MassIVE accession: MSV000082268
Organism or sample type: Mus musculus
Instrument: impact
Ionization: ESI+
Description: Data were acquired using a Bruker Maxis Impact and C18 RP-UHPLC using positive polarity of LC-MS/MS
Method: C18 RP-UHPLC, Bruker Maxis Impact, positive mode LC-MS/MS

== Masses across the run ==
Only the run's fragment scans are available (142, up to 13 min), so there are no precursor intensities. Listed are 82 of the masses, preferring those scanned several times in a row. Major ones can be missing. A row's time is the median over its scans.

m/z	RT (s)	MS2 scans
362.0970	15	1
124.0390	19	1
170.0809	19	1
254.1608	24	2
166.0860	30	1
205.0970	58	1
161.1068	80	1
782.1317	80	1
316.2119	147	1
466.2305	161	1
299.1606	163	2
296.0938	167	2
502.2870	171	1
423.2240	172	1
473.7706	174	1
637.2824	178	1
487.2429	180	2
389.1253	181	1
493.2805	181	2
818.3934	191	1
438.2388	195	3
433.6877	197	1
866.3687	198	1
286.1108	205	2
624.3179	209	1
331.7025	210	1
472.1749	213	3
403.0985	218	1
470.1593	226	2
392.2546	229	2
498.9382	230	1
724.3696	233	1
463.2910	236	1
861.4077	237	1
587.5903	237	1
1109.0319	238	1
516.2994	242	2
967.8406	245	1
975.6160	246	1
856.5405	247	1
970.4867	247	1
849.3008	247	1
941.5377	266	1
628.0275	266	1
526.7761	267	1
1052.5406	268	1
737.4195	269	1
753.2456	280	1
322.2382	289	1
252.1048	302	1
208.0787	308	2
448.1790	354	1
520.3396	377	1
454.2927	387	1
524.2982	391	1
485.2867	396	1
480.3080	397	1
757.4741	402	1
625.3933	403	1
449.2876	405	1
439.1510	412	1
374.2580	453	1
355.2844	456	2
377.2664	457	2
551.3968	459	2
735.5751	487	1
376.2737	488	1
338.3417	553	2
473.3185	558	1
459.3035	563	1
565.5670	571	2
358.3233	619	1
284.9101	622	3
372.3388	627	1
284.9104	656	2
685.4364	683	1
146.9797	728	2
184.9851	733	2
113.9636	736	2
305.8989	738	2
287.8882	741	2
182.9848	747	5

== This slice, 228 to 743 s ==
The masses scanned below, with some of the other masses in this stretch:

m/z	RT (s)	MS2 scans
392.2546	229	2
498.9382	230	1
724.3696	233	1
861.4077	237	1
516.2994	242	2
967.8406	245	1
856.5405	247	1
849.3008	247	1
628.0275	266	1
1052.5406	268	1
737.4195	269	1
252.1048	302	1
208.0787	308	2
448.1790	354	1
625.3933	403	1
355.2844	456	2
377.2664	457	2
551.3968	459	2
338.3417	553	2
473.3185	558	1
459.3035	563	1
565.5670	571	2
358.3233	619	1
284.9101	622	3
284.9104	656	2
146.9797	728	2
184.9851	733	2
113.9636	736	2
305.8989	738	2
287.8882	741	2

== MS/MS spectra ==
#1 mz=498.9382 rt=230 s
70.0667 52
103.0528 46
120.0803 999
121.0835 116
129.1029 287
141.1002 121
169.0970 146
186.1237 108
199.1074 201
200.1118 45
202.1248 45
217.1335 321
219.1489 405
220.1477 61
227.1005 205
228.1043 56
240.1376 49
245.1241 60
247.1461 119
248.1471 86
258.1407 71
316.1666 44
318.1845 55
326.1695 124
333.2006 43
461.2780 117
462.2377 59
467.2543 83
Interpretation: Fragments with one fitting formula: 129.1029 C6H13N2O+, 120.0803 C8H10N+.

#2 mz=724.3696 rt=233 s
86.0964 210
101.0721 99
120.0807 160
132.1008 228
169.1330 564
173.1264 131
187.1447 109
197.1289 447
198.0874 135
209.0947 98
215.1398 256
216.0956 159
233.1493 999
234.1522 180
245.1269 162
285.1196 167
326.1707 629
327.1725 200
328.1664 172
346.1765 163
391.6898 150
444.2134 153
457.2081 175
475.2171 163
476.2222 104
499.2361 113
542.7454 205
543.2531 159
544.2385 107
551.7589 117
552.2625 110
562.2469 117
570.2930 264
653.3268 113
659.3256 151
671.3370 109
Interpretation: Fragments with one fitting formula: 120.0807 C8H10N+, 86.0964 C5H12N+.

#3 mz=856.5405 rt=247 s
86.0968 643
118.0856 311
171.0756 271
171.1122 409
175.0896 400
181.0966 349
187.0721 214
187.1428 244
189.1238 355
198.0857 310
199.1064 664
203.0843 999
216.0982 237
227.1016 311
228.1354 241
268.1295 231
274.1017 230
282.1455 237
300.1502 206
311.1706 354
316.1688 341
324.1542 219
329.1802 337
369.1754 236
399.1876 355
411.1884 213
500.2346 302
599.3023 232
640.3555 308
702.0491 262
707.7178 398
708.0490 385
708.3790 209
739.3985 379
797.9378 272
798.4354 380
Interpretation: Fragments with one fitting formula: 171.0756 C7H11N2O3+, 118.0856 C5H12NO2+, 86.0968 C5H12N+.

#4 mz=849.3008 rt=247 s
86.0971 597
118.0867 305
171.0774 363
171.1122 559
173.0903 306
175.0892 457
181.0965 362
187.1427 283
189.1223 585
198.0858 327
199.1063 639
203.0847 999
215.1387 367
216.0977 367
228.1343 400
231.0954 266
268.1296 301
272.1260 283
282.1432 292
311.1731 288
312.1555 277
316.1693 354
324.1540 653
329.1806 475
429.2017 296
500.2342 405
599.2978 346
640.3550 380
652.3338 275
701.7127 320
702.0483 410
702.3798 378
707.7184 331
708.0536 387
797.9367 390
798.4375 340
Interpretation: Fragments with one fitting formula: 118.0867 C5H12NO2+, 86.0971 C5H12N+.

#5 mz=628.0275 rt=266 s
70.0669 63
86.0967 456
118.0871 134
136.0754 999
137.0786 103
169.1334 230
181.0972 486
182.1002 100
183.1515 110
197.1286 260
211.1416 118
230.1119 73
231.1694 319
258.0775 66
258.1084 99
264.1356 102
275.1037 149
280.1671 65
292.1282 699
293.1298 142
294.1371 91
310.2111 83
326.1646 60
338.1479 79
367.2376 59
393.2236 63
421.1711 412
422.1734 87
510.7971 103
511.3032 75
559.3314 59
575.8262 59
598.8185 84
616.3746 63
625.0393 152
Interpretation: Fragments with one fitting formula: 169.1334 C9H17N2O+, 86.0967 C5H12N+.

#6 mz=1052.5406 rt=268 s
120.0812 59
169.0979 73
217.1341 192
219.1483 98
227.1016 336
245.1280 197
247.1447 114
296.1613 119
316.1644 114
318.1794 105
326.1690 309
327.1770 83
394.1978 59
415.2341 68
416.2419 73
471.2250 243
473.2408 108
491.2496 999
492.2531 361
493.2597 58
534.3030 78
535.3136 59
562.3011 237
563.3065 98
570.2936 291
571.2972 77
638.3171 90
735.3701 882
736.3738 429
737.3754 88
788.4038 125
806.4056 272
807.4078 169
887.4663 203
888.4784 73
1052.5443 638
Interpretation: Tentatively CC(NC(=O)C(NC(=O)C(N)Cc1ccccc1)C(C)C)C(=O)N1CCCC1C(=O)NC(Cc1ccccc1)C(=O)N1CCCC1C(=O)NC(CCC(=O)O)C(=O)NC(C(=O)NC(Cc1ccccc1)C(=O)O)C(C)C or a related isomer (C55H73N9O12, [M+H]+). Estimated probability 0.67. Class: Carboxylic acids and derivatives.
Peak formulas, by exact mass: 120.0812 C8H10N+ | 217.1341 C13H17N2O+ | 219.1483 C13H19N2O+ | 227.1016 C10H15N2O4+ | 245.1280 C14H17N2O2+ | 247.1447 C14H19N2O2+ | 316.1644 C17H22N3O3+ | 1052.5443 C55H74N9O12+ (precursor)

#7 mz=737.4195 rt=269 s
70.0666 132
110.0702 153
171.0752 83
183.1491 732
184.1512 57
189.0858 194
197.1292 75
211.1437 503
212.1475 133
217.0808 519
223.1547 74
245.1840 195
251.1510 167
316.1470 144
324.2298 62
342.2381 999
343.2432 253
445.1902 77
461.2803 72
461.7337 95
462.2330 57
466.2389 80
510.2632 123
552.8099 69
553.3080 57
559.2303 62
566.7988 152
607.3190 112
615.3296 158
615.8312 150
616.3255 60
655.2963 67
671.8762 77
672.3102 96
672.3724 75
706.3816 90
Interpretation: Fragments with one fitting formula: 110.0702 C5H8N3+.

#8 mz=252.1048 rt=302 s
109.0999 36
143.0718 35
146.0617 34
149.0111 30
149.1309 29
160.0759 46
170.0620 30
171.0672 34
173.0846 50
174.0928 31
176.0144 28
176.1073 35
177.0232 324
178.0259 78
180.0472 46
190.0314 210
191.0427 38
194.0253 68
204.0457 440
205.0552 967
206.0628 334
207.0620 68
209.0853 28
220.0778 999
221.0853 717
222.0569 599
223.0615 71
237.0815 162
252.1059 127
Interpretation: Best ion formula, uncertain: C13H18NO2S+. Estimated probability 0.79.
Peak formulas, by exact mass: 160.0759 C10H10NO+ (loss of C3H8OS) | 177.0232 C9H7NOS+• | 180.0472 C9H10NOS+ (loss of C4H8O) | 190.0314 C10H8NOS+ | 205.0552 C11H11NOS+• | 206.0628 C11H12NOS+ (loss of C2H6O) | 220.0778 C12H14NOS+ (loss of CH4O) | 221.0853 C12H15NOS+• | 222.0569 C11H12NO2S+ (loss of C2H6) | 237.0815 C12H15NO2S+• | 252.1059 C13H18NO2S+ (precursor)

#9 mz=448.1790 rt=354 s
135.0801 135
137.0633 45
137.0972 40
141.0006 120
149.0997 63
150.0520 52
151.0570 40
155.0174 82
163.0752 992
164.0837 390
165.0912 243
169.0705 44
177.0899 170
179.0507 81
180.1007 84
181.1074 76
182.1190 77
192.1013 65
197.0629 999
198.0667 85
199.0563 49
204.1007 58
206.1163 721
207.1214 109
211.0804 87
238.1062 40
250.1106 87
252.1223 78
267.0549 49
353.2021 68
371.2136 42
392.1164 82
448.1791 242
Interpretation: Likely formula C23H29NO6S ([M+H]+, ion C23H30NO6S+). Estimated probability 0.78.
Peak formulas, by exact mass: 135.0801 C9H11O+ | 137.0633 C5H13O2S+ | 141.0006 C6H5O2S+ | 149.0997 C7H17OS+ | 163.0752 C10H11O2+ | 164.0837 C10H12O2+• | 165.0912 C10H13O2+ | 169.0705 C5H13O6+ | 177.0899 C11H13O2+ | 180.1007 C10H14NO2+ | 181.1074 C7H17O5+ | 192.1013 C11H14NO2+ | 197.0629 C10H13O2S+ | 199.0563 C13H11S+ | 204.1007 C12H14NO2+ | 206.1163 C12H16NO2+ | 238.1062 C12H16NO4+ | 250.1106 C10H20NO4S+ | 252.1223 C13H18NO4+ | 392.1164 C19H22NO6S+ (loss of C4H8) | 448.1791 C23H30NO6S+ (precursor)

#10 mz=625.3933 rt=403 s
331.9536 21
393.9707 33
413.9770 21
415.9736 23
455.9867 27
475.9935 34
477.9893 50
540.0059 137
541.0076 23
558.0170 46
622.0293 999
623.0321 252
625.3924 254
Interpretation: Best ion formula, uncertain: C34H57O10+. The call may need more than this one scan. Much of the strong signal is not assigned to this ion.

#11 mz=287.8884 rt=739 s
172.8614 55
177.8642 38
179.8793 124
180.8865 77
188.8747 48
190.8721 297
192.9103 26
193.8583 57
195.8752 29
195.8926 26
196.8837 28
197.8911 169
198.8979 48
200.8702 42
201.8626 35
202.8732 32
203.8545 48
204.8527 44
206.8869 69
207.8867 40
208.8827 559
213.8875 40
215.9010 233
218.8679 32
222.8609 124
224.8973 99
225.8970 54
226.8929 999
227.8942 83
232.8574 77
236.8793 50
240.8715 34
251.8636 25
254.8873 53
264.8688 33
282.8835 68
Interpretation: Likely inorganic or metal-containing ion. Estimated probability 0.80.

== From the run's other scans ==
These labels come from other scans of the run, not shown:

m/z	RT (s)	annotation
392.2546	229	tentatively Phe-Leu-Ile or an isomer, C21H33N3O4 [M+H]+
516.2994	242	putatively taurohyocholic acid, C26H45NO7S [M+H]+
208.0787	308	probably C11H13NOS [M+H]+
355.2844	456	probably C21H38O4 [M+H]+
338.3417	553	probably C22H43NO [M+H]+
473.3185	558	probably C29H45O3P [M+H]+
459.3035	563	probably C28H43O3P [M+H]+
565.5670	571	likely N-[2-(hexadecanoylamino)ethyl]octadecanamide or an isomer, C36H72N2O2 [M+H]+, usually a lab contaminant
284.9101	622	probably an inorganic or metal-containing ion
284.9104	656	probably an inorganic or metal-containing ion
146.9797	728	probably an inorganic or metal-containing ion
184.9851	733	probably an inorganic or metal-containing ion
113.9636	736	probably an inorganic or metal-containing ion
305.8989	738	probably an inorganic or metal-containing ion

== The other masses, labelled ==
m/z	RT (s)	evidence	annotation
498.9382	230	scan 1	not assigned
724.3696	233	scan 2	not assigned
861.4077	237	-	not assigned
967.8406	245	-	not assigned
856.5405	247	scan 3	not assigned
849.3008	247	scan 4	not assigned
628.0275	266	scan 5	not assigned
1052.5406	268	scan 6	tentatively CC(NC(=O)C(NC(=O)C(N)Cc1ccccc1)C(C)C)C(=O)N1CCCC1C(=O)NC(Cc1ccccc1)C(=O)N1CCCC1C(=O)NC(CCC(=O)O)C(=O)NC(C(=O)NC(Cc1ccccc1)C(=O)O)C(C)C or an isomer, C55H73N9O12 [M+H]+
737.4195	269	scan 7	not assigned
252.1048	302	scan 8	tentatively C13H18NO2S+
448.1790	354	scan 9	probably C23H29NO6S [M+H]+
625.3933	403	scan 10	tentatively C34H57O10+ (the spectrum may be mixed)
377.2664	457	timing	probably [M+Na]+ of the molecule that gives 355.2844 (C21H38O4)
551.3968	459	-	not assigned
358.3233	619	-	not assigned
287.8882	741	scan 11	probably an inorganic or metal-containing ion

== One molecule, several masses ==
- At 456 s, 2 masses probably come from one molecule, C21H38O4: 355.2844 [M+H]+ and 377.2664 [M+Na]+.